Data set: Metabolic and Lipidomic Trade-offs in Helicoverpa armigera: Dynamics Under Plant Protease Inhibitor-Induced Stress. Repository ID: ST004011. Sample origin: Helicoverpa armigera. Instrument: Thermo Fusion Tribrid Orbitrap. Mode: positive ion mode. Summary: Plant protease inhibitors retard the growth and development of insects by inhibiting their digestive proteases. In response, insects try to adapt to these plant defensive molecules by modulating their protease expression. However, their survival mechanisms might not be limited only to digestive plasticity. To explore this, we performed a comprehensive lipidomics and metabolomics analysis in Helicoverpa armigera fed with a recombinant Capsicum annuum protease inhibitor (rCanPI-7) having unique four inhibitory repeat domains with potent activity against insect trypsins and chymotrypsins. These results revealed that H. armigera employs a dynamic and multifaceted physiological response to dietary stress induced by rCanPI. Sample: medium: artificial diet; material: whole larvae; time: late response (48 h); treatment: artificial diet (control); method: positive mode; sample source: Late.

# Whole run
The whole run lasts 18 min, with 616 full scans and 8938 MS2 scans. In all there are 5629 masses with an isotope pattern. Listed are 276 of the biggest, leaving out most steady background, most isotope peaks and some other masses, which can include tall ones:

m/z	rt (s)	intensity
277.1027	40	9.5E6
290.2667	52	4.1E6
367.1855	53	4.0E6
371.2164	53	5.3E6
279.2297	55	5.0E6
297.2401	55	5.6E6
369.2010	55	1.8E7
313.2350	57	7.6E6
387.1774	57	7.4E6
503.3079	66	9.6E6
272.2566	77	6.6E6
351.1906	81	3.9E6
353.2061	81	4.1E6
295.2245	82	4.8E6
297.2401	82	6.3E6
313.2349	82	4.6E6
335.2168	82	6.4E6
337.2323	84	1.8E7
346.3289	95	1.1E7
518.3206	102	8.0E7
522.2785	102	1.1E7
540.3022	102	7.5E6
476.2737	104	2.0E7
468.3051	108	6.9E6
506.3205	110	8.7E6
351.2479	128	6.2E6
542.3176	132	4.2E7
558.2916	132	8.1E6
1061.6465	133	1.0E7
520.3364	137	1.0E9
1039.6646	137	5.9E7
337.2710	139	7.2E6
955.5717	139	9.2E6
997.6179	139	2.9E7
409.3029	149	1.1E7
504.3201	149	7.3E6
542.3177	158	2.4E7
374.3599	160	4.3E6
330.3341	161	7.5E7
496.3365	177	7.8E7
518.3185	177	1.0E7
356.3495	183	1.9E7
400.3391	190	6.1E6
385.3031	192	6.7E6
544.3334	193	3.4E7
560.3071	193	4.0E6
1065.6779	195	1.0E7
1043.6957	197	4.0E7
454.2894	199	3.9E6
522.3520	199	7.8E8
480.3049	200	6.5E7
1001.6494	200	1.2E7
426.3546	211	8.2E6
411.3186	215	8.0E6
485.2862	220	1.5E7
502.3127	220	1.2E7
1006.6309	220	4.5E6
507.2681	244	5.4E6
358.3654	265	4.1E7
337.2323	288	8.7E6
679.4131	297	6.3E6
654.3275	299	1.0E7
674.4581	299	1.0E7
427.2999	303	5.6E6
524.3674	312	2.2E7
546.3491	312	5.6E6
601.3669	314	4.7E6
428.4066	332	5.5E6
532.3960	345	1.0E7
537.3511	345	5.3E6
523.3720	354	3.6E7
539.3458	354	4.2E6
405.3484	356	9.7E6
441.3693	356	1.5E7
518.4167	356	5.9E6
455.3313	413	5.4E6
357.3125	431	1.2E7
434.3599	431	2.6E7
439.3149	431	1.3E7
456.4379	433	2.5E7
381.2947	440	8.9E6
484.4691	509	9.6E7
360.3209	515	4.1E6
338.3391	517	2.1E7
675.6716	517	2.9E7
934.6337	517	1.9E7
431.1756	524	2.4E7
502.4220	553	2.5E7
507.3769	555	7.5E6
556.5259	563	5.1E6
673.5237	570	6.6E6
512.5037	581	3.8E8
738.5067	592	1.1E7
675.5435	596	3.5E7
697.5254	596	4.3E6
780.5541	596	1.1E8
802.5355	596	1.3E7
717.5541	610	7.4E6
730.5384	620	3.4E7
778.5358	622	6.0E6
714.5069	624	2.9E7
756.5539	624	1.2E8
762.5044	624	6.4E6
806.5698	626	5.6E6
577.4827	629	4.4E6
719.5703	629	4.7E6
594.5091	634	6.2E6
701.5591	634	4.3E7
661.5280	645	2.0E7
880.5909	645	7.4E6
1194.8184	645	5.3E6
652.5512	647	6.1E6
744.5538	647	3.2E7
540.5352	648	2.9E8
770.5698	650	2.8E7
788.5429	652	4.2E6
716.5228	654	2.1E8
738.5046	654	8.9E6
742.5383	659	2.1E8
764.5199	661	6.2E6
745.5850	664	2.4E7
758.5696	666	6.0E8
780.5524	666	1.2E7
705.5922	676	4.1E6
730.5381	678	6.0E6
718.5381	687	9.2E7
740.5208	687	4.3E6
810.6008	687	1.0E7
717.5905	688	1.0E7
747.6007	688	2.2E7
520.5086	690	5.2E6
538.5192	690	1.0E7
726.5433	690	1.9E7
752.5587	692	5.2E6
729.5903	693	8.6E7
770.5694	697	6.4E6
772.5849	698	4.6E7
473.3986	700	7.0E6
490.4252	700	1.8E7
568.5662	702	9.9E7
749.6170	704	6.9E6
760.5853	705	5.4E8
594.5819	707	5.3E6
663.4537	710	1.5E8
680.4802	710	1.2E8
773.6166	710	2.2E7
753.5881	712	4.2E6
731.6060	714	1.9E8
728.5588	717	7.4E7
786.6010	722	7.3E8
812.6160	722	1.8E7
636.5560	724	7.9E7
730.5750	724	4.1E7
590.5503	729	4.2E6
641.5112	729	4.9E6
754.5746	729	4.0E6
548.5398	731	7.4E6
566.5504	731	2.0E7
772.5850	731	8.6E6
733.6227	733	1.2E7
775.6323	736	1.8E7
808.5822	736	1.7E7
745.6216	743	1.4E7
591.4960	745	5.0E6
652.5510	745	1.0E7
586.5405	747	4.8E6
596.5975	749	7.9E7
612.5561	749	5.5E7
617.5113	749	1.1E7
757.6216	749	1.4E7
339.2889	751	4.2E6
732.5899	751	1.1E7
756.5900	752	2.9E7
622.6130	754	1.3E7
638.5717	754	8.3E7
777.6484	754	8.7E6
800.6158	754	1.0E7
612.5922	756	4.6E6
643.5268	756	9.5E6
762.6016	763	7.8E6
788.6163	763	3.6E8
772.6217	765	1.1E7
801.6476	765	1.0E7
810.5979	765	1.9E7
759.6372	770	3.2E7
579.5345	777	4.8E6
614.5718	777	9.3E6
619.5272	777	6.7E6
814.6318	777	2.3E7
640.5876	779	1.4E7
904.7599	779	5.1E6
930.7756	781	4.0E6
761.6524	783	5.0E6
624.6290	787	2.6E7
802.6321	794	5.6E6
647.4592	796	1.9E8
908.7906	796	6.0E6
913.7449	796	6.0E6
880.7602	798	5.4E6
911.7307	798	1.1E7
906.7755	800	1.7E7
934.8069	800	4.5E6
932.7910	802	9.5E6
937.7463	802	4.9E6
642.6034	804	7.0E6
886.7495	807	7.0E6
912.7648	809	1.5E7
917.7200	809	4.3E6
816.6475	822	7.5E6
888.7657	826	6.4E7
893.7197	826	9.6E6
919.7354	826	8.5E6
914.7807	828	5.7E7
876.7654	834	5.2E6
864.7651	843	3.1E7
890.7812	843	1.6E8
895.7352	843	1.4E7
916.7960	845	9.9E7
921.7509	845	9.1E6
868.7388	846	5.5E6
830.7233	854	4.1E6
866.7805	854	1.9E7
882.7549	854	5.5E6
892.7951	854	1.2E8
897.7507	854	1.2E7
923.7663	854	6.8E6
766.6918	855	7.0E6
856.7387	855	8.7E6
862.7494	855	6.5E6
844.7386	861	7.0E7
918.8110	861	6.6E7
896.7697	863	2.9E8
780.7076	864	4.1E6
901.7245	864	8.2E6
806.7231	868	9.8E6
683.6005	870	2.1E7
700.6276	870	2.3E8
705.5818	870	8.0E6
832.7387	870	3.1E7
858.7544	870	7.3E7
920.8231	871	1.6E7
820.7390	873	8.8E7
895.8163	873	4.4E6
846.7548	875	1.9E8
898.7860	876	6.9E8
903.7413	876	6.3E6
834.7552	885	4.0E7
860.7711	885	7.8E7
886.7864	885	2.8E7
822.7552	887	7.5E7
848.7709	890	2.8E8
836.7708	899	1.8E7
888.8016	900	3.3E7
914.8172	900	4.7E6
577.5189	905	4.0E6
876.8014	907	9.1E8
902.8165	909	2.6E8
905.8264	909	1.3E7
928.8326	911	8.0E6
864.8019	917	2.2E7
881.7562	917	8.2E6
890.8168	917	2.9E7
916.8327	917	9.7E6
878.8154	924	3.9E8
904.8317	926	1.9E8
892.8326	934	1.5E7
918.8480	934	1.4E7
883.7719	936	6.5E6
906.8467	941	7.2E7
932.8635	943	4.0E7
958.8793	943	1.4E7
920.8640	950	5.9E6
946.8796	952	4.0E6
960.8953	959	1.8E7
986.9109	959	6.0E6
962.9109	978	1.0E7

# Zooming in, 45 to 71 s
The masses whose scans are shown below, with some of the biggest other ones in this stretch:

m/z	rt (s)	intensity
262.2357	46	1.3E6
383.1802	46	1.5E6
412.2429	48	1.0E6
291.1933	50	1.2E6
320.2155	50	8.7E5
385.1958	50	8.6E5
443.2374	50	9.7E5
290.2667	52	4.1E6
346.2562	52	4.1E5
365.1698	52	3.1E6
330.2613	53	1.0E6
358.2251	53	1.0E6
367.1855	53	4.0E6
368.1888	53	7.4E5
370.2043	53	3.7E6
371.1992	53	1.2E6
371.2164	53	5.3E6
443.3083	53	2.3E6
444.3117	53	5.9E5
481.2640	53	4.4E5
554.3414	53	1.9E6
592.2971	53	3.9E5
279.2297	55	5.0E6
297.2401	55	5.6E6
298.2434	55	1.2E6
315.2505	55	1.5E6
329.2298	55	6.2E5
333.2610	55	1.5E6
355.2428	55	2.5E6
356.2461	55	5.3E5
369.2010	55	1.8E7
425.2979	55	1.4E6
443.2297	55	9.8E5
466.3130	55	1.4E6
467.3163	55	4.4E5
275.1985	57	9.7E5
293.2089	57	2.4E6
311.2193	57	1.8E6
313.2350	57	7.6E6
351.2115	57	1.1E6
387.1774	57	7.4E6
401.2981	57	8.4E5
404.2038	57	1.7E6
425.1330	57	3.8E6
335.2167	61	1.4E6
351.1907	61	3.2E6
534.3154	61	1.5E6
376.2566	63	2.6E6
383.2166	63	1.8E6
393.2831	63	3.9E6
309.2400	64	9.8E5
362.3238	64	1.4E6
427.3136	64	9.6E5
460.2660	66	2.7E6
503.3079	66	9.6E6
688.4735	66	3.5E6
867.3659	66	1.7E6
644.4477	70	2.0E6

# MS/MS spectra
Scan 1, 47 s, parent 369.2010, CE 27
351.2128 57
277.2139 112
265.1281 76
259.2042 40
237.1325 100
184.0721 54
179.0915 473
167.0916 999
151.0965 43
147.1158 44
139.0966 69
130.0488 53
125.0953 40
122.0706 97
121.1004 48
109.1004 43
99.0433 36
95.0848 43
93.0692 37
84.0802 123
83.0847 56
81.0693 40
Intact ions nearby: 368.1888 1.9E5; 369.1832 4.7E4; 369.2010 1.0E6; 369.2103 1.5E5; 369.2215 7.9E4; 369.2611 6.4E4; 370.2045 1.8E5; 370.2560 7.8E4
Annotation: Small ions: 130.0488 C5H8NO3+, 84.0802 C5H10N+, 83.0847 C6H11+. Tentative formulas, best first: C18H29N2O6+ 0.24. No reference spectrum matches.

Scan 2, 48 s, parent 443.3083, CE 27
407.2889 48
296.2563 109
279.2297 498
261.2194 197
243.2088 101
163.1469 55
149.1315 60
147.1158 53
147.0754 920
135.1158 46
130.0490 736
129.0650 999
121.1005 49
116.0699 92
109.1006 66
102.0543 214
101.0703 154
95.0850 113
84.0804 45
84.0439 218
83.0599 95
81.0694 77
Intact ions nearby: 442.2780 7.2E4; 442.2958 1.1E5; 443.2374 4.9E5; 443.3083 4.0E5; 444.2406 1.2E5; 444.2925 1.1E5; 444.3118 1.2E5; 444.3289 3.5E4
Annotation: Ion C23H43N2O6+, likely [M+H]+ of C23H42N2O6; structure open. (p = 0.85) Likely class: Carboxylic acids and derivatives. A better scan would help confirm this. The spectrum may be mixed.
Peak formulas, by exact mass:
  81.0694 = C6H9+
  83.0599 = C4H7N2+
  84.0439 = C4H6NO+
  84.0804 = C5H10N+
  95.0850 = C7H11+
  101.0703 = C4H9N2O+
  102.0543 = C4H8NO2+
  109.1006 = C8H13+
  116.0699 = C5H10NO2+
  121.1005 = C9H13+
  129.0650 = C5H9N2O2+
  130.0490 = C5H8NO3+
  135.1158 = C10H15+
  147.0754 = C5H11N2O3+
  147.1158 = C11H15+
  149.1315 = C11H17+
  163.1469 = C12H19+
  243.2088 = C18H27+
  261.2194 = C18H29O+
  279.2297 = C18H31O2+
  296.2563 = C18H34NO2+
  407.2889 = C23H39N2O4+ loss of 2 H2O

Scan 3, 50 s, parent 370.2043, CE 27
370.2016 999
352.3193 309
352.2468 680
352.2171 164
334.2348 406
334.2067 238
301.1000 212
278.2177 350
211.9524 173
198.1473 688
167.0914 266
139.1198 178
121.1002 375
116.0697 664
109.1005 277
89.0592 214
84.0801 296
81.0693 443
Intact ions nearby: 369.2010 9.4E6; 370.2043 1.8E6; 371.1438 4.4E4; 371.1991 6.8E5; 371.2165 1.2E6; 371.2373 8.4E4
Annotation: Small ions: 121.1002 C9H13+, 116.0697 C5H10NO2+, 109.1005 C8H13+, 89.0592 C4H9O2+, 84.0801 C5H10N+, 81.0693 C6H9+. No formula scored well. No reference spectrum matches.

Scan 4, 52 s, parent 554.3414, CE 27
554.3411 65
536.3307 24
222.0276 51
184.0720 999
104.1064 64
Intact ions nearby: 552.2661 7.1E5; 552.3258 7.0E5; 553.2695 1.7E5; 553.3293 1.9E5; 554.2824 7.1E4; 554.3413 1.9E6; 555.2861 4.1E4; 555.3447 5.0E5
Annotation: Ion C26H53NO9P+, likely [M+H]+ of C26H52NO9P; structure open. (p = 0.97). Likely class: Glycerophospholipids.
Peak formulas, by exact mass:
  104.1064 = C5H14NO+
  184.0720 = C5H15NO4P+
  554.3411 = C26H53NO9P+ (precursor)
Possible structures for C26H52NO9P [M+H]+ (probability):
  CC(=O)OC(COCCCCCCCCCCCCCCCC(=O)O)COP(=O)([O-])OCC[N+](C)(C)C: 9%
  not listed: 91%

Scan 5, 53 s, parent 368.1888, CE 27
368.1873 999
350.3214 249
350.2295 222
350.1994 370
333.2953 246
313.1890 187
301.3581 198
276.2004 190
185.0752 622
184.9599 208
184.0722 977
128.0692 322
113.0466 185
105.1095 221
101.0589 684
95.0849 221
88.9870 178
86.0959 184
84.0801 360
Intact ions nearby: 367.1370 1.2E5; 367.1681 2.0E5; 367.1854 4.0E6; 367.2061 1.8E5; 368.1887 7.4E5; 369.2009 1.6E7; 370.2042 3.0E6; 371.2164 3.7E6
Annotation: Small ions: 95.0849 C7H11+, 86.0959 C5H12N+, 84.0801 C5H10N+. No formula scored well. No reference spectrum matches.

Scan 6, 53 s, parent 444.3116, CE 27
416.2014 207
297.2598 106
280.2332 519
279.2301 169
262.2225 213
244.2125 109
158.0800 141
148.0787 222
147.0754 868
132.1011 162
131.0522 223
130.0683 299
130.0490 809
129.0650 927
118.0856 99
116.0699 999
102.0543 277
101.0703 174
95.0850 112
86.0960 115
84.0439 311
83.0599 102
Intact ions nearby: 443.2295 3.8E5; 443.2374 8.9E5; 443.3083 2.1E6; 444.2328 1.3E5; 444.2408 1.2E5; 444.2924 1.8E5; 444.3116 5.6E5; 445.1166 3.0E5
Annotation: Best ion formula, uncertain: C27H42NO4+. The call may need more than this one scan.

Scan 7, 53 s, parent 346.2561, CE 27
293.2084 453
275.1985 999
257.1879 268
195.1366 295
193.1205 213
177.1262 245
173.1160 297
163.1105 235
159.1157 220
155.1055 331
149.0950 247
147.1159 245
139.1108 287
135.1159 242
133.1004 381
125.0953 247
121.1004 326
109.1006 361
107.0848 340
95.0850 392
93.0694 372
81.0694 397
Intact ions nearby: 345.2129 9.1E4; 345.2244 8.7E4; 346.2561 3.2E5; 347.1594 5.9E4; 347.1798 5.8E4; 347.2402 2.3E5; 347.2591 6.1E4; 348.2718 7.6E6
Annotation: Tentatively the lipid FA 18:2;O3 (C18H32O5, [M+NH4]+). (p = 0.67).
Peak formulas, by exact mass:
  81.0694 = C6H9+
  93.0694 = C7H9+
  95.0850 = C7H11+
  107.0848 = C8H11+
  109.1006 = C8H13+
  121.1004 = C9H13+
  125.0953 = C8H13O+
  133.1004 = C10H13+
  135.1159 = C10H15+
  139.1108 = C9H15O+
  147.1159 = C11H15+
  149.0950 = C10H13O+
  155.1055 = C9H15O2+
  159.1157 = C12H15+
  163.1105 = C11H15O+
  173.1160 = C9H17O3+
  177.1262 = C12H17O+
  257.1879 = C18H25O+
  275.1985 = C18H27O2+
  293.2084 = C18H29O3+ loss of 2 H2O + NH3

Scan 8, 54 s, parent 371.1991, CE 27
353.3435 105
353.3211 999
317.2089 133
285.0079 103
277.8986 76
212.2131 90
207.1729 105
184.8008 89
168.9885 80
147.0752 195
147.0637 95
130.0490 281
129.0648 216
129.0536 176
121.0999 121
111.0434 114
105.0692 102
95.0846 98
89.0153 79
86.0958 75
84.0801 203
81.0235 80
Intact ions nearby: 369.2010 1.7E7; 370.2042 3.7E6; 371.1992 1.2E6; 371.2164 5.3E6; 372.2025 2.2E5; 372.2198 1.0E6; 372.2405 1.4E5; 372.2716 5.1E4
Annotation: Small ions: 130.0490 C5H8NO3+, 105.0692 C8H9+, 86.0958 C5H12N+, 84.0801 C5H10N+. No formula scored well. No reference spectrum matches. The spectrum may be mixed.

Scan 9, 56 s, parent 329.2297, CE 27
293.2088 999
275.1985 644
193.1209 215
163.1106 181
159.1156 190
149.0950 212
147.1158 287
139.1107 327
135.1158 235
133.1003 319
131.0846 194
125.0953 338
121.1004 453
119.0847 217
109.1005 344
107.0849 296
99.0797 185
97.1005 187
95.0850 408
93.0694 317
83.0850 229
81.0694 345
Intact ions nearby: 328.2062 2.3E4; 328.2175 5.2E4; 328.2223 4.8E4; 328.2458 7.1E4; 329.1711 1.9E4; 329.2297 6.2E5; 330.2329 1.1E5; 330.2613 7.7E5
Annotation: Comes out with scan 7, and together they fit one molecule, C18H32O5, as [M+NH4]+ there and [M+H]+ here. So this ion is probably C18H33O5+.
Peak formulas, by exact mass:
  81.0694 = C6H9+
  83.0850 = C6H11+
  93.0694 = C7H9+
  95.0850 = C7H11+
  97.1005 = C7H13+
  99.0797 = C6H11O+
  107.0849 = C8H11+
  109.1005 = C8H13+
  119.0847 = C9H11+
  121.1004 = C9H13+
  125.0953 = C8H13O+
  131.0846 = C10H11+
  133.1003 = C10H13+
  135.1158 = C10H15+
  139.1107 = C9H15O+
  147.1158 = C11H15+
  149.0950 = C10H13O+
  159.1156 = C12H15+
  163.1106 = C11H15O+
  275.1985 = C18H27O2+ loss of 3 H2O
  293.2088 = C18H29O3+ loss of 2 H2O

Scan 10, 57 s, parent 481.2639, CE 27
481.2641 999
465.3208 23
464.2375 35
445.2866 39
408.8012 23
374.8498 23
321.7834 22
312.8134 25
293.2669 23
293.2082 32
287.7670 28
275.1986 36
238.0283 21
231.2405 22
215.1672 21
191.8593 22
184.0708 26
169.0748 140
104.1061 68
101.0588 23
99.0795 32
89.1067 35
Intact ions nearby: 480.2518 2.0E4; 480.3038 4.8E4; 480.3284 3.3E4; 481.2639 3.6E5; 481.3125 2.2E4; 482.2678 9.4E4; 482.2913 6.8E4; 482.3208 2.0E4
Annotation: Comes out with scan 2, and together they fit one molecule, C23H42N2O6, as [M+H]+ there and [M+K]+ here. From this scan alone: Mass differences fit NH3 to 464.2375, HCl to 445.2866. Small ions: 104.1061 C5H14NO+, 89.1067 C4H13N2+. Tentative formulas, best first: C23H37N4O7+ 0.21. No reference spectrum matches.

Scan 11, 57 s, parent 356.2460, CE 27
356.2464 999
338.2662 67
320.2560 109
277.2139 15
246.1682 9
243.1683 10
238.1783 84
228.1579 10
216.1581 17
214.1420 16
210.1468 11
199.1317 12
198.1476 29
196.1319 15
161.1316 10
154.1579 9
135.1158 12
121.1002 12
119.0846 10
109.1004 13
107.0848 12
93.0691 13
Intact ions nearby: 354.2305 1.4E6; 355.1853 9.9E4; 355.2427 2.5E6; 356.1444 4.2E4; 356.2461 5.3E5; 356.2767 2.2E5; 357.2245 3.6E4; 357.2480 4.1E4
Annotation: Small ions: 161.1316 C12H17+, 154.1579 C10H20N+, 135.1158 C10H15+, 121.1002 C9H13+, 119.0846 C9H11+, 109.1004 C8H13+, 107.0848 C8H11+, 93.0691 C7H9+. No formula scored well. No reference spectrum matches.

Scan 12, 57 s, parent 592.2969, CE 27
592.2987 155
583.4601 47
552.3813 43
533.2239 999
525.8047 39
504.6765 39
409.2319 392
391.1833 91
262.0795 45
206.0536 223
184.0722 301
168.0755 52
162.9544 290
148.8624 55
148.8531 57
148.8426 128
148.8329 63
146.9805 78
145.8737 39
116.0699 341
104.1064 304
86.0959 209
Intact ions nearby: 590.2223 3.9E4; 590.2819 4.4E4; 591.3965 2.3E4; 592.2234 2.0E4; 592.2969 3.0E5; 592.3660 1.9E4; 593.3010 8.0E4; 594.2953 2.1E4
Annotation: Appears at about the same time as scan 4, and together they fit one molecule, C26H52NO9P, as [M+H]+ there and [M+K]+ here. Without that clue: Mass differences fit C3H9N to 533.2239. Small ions: 116.0699 C5H10NO2+, 104.1064 C5H14NO+, 86.0959 C5H12N+. No formula scored well. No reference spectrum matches.

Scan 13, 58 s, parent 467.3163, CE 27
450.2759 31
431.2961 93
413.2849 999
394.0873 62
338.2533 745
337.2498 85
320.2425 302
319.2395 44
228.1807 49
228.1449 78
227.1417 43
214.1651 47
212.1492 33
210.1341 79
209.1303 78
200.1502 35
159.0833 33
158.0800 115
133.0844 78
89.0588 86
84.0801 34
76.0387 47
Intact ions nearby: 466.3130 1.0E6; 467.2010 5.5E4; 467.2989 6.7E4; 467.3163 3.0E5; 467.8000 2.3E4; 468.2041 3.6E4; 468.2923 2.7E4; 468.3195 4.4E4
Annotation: [M+H]+ of C26H43NO6; best candidate, uncertain: glycocholic acid, CC(CCC(=O)NCC(=O)O)C1CCC2C3C(O)CC4CC(O)CCC4(C)C3CC(O)C12C. What was isolated is the M+1 isotope of that ion. (p = 0.59)

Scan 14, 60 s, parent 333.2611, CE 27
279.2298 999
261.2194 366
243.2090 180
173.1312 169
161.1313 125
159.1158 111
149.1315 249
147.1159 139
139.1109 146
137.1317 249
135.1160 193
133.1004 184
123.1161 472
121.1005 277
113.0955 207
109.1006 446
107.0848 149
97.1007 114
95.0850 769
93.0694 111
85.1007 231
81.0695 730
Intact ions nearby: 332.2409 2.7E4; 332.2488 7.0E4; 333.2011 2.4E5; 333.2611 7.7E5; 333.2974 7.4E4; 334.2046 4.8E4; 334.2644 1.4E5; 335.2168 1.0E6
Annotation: Best ion formula, uncertain: C18H37O5+. This ion alone may not settle the call. (p = 0.61).
Peak formulas, by exact mass:
  81.0695 = C6H9+
  85.1007 = C6H13+
  93.0694 = C7H9+
  95.0850 = C7H11+
  97.1007 = C7H13+
  107.0848 = C8H11+
  109.1006 = C8H13+
  113.0955 = C7H13O+
  121.1005 = C9H13+
  123.1161 = C9H15+
  133.1004 = C10H13+
  135.1160 = C10H15+
  137.1317 = C10H17+
  139.1109 = C9H15O+
  147.1159 = C11H15+
  149.1315 = C11H17+
  159.1158 = C12H15+
  161.1313 = C12H17+
  173.1312 = C13H17+
  243.2090 = C18H27+
  261.2194 = C18H29O+
  279.2298 = C18H31O2+ loss of 3 H2O

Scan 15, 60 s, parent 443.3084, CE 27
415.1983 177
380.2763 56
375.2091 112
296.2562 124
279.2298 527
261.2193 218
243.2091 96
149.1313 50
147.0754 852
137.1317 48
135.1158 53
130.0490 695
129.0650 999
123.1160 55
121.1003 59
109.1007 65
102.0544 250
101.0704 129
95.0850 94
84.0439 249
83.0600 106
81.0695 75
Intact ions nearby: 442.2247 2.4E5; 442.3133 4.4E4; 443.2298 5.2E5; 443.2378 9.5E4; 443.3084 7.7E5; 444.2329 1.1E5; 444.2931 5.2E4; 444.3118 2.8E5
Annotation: Best ion formula, uncertain: C23H43N2O6+. This ion alone may not settle the call. (p = 0.64).
Peak formulas, by exact mass:
  81.0695 = C6H9+
  83.0600 = C4H7N2+
  84.0439 = C4H6NO+
  95.0850 = C7H11+
  101.0704 = C4H9N2O+
  102.0544 = C4H8NO2+
  109.1007 = C8H13+
  121.1003 = C9H13+
  123.1160 = C9H15+
  129.0650 = C5H9N2O2+
  130.0490 = C5H8NO3+
  135.1158 = C10H15+
  137.1317 = C10H17+
  147.0754 = C5H11N2O3+
  149.1313 = C11H17+
  243.2091 = C18H27+
  261.2193 = C18H29O+
  279.2298 = C18H31O2+
  296.2562 = C18H34NO2+
  380.2763 = C22H38NO4+ loss of CH5NO2

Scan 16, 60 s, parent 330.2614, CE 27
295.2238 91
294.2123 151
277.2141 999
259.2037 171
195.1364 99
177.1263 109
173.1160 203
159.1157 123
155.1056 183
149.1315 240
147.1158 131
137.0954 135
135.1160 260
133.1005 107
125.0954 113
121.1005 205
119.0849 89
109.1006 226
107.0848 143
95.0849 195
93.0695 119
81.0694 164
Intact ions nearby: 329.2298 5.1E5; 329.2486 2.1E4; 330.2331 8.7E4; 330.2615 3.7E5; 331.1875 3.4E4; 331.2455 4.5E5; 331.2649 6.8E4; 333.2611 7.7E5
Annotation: Ion C18H36NO4+, likely [M+NH4]+ of C18H32O4; structure open. (p = 0.90). Likely class: Fatty Acyls.
Peak formulas, by exact mass:
  81.0694 = C6H9+
  93.0695 = C7H9+
  95.0849 = C7H11+
  107.0848 = C8H11+
  109.1006 = C8H13+
  119.0849 = C9H11+
  121.1005 = C9H13+
  125.0954 = C8H13O+
  133.1005 = C10H13+
  135.1160 = C10H15+
  137.0954 = C9H13O+
  147.1158 = C11H15+
  149.1315 = C11H17+
  155.1056 = C9H15O2+
  159.1157 = C12H15+
  173.1160 = C9H17O3+
  177.1263 = C12H17O+
  259.2037 = C18H27O+
  277.2141 = C18H29O2+ loss of 2 H2O + NH3
  295.2238 = C18H31O3+ loss of H2O + NH3

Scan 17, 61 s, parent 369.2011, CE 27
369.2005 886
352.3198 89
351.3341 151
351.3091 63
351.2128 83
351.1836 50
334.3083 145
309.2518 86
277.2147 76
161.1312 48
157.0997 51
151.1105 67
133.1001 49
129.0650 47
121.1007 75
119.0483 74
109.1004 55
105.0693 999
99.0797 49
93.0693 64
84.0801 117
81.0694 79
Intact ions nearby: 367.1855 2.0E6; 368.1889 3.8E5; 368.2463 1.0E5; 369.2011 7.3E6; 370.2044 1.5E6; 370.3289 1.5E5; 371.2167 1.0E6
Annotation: Small ions: 121.1007 C9H13+, 109.1004 C8H13+, 105.0693 C8H9+, 93.0693 C7H9+, 84.0801 C5H10N+, 81.0694 C6H9+. Tentative formulas, best first: C18H29N2O6+ 0.11. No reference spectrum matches.

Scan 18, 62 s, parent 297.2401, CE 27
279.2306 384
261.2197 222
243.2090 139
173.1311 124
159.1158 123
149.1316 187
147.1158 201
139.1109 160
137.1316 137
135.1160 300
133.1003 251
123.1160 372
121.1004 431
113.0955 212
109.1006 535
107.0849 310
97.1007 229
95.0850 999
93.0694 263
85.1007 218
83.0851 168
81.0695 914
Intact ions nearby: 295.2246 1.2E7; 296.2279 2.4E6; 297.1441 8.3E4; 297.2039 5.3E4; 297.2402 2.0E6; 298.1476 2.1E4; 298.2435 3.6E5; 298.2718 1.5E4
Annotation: Appears at about the same time as scan 14, and the two masses fit one molecule, C18H36O5, as [M+H]+ there and [M+H-2H2O]+ here. The ion is then C18H33O3+.
Peak formulas, by exact mass:
  81.0695 = C6H9+
  83.0851 = C6H11+
  85.1007 = C6H13+
  93.0694 = C7H9+
  95.0850 = C7H11+
  97.1007 = C7H13+
  107.0849 = C8H11+
  109.1006 = C8H13+
  113.0955 = C7H13O+
  121.1004 = C9H13+
  123.1160 = C9H15+
  133.1003 = C10H13+
  135.1160 = C10H15+
  137.1316 = C10H17+
  139.1109 = C9H15O+
  147.1158 = C11H15+
  149.1316 = C11H17+
  159.1158 = C12H15+
  243.2090 = C18H27+ loss of 3 H2O
  261.2197 = C18H29O+ loss of 2 H2O
  279.2306 = C18H31O2+ loss of H2O

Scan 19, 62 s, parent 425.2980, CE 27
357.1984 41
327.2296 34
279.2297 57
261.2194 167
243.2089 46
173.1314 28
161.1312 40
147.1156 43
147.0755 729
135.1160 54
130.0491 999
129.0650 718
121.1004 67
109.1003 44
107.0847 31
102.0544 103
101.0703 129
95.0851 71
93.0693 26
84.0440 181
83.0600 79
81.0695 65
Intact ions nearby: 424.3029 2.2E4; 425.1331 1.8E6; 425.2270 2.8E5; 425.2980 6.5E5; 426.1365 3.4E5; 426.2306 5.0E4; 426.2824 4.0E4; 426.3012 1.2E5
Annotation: This mass peaks at the same time as that of scan 2, and together they fit one molecule, C23H42N2O6, as [M+H]+ there and [M+H-H2O]+ here. The ion is then C23H41N2O5+.
Peak formulas, by exact mass:
  81.0695 = C6H9+
  83.0600 = C4H7N2+
  84.0440 = C4H6NO+
  95.0851 = C7H11+
  101.0703 = C4H9N2O+
  102.0544 = C4H8NO2+
  109.1003 = C8H13+
  121.1004 = C9H13+
  129.0650 = C5H9N2O2+
  130.0491 = C5H8NO3+
  135.1160 = C10H15+
  147.0755 = C5H11N2O3+
  147.1156 = C11H15+
  243.2089 = C18H27+
  261.2194 = C18H29O+
  279.2297 = C18H31O2+

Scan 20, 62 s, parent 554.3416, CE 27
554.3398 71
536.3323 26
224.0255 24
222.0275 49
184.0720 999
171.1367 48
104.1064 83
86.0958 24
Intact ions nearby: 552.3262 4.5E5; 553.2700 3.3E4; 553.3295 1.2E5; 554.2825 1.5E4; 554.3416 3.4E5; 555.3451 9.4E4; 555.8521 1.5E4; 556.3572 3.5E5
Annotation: Ion C26H53NO9P+, likely [M+H]+ of C26H52NO9P; structure open. (p = 0.96). Likely class: Glycerophospholipids.
Peak formulas, by exact mass:
  104.1064 = C5H14NO+
  171.1367 = C10H19O2+
  184.0720 = C5H15NO4P+
  554.3398 = C26H53NO9P+ (precursor)
Possible structures for C26H52NO9P [M+H]+ (probability):
  CC(=O)OC(COCCCCCCCCCCCCCCCC(=O)O)COP(=O)([O-])OCC[N+](C)(C)C: 9%
  not listed: 91%

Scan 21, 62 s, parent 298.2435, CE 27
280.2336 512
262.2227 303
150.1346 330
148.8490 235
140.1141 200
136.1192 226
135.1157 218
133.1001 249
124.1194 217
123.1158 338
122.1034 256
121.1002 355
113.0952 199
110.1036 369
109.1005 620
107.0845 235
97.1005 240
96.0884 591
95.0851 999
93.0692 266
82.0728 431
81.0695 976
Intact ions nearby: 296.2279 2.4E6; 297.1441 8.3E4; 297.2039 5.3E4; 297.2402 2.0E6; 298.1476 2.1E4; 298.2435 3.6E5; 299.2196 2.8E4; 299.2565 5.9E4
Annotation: Best ion formula, uncertain: C18H33O3+. What was isolated is the M+1 isotope of that ion.

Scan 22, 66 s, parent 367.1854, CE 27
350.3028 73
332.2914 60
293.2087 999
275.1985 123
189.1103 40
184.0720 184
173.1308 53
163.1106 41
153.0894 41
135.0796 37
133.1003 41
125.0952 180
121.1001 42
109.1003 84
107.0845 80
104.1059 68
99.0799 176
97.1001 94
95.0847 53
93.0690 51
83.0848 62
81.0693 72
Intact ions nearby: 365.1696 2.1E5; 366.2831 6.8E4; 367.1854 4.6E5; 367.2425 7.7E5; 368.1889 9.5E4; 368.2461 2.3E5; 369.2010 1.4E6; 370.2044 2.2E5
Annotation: This mass peaks at the same time as that of scan 7, and together they fit one molecule, C18H32O5, as [M+NH4]+ there and [M+K]+ here. From this scan alone: Small ions: 109.1003 C8H13+, 104.1059 C5H14NO+, 97.1001 C7H13+, 95.0847 C7H11+, 93.0690 C7H9+, 83.0848 C6H11+, 81.0693 C6H9+. No formula scored well. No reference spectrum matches. The spectrum may be mixed.

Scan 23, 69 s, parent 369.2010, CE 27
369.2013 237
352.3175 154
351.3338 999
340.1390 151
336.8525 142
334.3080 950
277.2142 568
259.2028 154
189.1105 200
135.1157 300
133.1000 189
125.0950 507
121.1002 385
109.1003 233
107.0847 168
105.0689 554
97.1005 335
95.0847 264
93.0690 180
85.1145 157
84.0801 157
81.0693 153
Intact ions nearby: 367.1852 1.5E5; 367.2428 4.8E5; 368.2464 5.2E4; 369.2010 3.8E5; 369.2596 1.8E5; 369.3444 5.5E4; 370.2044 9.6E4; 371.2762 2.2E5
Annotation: Small ions: 135.1157 C10H15+, 121.1002 C9H13+, 109.1003 C8H13+, 107.0847 C8H11+, 97.1005 C7H13+, 95.0847 C7H11+, 93.0690 C7H9+, 84.0801 C5H10N+, 81.0693 C6H9+. No formula scored well. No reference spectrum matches.

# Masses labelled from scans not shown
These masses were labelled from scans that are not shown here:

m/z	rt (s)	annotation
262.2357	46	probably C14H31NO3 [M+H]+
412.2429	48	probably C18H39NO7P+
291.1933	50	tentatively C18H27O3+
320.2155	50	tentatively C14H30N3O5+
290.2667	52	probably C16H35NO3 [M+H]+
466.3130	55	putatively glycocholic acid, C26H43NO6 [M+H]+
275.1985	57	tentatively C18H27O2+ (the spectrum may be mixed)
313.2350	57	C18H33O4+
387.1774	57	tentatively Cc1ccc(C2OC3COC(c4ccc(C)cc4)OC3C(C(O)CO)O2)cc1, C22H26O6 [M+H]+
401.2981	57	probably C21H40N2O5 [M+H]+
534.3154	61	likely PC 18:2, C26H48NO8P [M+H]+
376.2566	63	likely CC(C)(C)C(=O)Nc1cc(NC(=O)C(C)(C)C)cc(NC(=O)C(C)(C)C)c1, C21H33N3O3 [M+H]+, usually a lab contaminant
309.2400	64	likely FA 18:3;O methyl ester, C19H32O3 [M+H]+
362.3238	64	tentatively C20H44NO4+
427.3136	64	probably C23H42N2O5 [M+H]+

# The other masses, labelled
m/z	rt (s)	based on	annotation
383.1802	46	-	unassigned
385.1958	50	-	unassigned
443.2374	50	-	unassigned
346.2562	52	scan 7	tentatively FA 18:2;O3, C18H32O5 [M+NH4]+
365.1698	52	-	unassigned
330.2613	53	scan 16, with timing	probably [M+NH4]+ of the molecule that gives 313.2350 (C18H32O4)
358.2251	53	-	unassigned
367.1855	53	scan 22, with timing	probably [M+K]+ of the molecule that gives 346.2562 (tentatively FA 18:2;O3)
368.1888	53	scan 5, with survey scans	probably an isotope peak of 367.1855
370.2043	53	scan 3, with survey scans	probably an isotope peak of 369.2010
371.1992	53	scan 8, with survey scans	probably an isotope peak of 369.2010
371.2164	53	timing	probably [M+K]+ of the molecule that gives 333.2610 (tentatively C18H36O5)
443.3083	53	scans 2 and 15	probably C23H42N2O6 [M+H]+ (the spectrum may be mixed)
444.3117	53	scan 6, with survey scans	probably an isotope peak of 443.3083, and not the ion that its scan alone suggests
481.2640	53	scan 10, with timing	probably [M+K]+ of the molecule that gives 443.3083 (C23H42N2O6)
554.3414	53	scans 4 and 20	probably C26H52NO9P [M+H]+
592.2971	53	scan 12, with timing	probably [M+K]+ of the molecule that gives 554.3414 (C26H52NO9P)
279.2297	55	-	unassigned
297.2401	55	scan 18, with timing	probably [M+H-2H2O]+ of the molecule that gives 333.2610 (tentatively C18H36O5)
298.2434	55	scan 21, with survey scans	probably an isotope peak of 297.2401
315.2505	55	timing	probably [M+H-H2O]+ of the molecule that gives 333.2610 (tentatively C18H36O5)
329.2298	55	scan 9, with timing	probably [M+H]+ of the molecule that gives 346.2562 (tentatively FA 18:2;O3)
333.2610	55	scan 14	tentatively C18H37O5+, which with 355.2428, 371.2164, 315.2505 and 297.2401 fits [M+H]+ of C18H36O5
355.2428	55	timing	probably [M+Na]+ of the molecule that gives 333.2610 (tentatively C18H36O5)
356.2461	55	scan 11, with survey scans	probably an isotope peak of 355.2428
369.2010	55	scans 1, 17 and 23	unassigned
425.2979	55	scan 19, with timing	probably [M+H-H2O]+ of the molecule that gives 443.3083 (C23H42N2O6)
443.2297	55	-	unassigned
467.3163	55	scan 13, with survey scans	probably an isotope peak of 466.3130
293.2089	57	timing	probably [M+H-2H2O]+ of the molecule that gives 346.2562 (tentatively FA 18:2;O3)
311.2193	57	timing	probably [M+H-H2O]+ of the molecule that gives 346.2562 (tentatively FA 18:2;O3)
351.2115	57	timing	probably [M+Na]+ of the molecule that gives 346.2562 (tentatively FA 18:2;O3)
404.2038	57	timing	probably [M+NH4]+ of the molecule that gives 387.1774 (C22H26O6)
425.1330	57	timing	probably [M+K]+ of the molecule that gives 387.1774 (C22H26O6)
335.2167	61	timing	probably [M+Na]+ of the molecule that gives 313.2350 (C18H32O4)
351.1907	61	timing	probably [M+K]+ of the molecule that gives 313.2350 (C18H32O4)
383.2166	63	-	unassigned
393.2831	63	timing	probably [M+NH4]+ of the molecule that gives 376.2566 (C21H33N3O3), usually a lab contaminant
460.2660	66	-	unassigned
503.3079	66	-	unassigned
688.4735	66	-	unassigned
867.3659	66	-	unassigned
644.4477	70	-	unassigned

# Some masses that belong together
- At 52 s, 6 masses probably come from one molecule, tentatively FA 18:2;O3 (C18H32O5): 346.2562 [M+NH4]+, 329.2298 [M+H]+, 351.2115 [M+Na]+, 367.1855 [M+K]+, 311.2193 [M+H-H2O]+ and 293.2089 [M+H-2H2O]+.
- At 53 s, 3 masses probably come from one molecule, C23H42N2O6: 443.3083 [M+H]+, 481.2640 [M+K]+ and 425.2979 [M+H-H2O]+.
- At 53 s, 2 masses probably come from one molecule, C26H52NO9P: 554.3414 [M+H]+ and 592.2971 [M+K]+.
- At 55 s, 5 masses probably come from one molecule, C18H36O5: 333.2610 [M+H]+, 355.2428 [M+Na]+, 371.2164 [M+K]+, 315.2505 [M+H-H2O]+ and 297.2401 [M+H-2H2O]+.
- At 57 s, 3 masses probably come from one molecule, tentatively Cc1ccc(C2OC3COC(c4ccc(C)cc4)OC3C(C(O)CO)O2)cc1 (C22H26O6): 387.1774 [M+H]+, 404.2038 [M+NH4]+ and 425.1330 [M+K]+.
- At 57 s, 4 masses probably come from one molecule, C18H32O4: 313.2350 [M+H]+, 335.2167 [M+Na]+, 330.2613 [M+NH4]+ and 351.1907 [M+K]+.
- At 63 s, 2 masses probably come from one molecule, likely CC(C)(C)C(=O)Nc1cc(NC(=O)C(C)(C)C)cc(NC(=O)C(C)(C)C)c1 (C21H33N3O3), usually a lab contaminant: 376.2566 [M+H]+ and 393.2831 [M+NH4]+.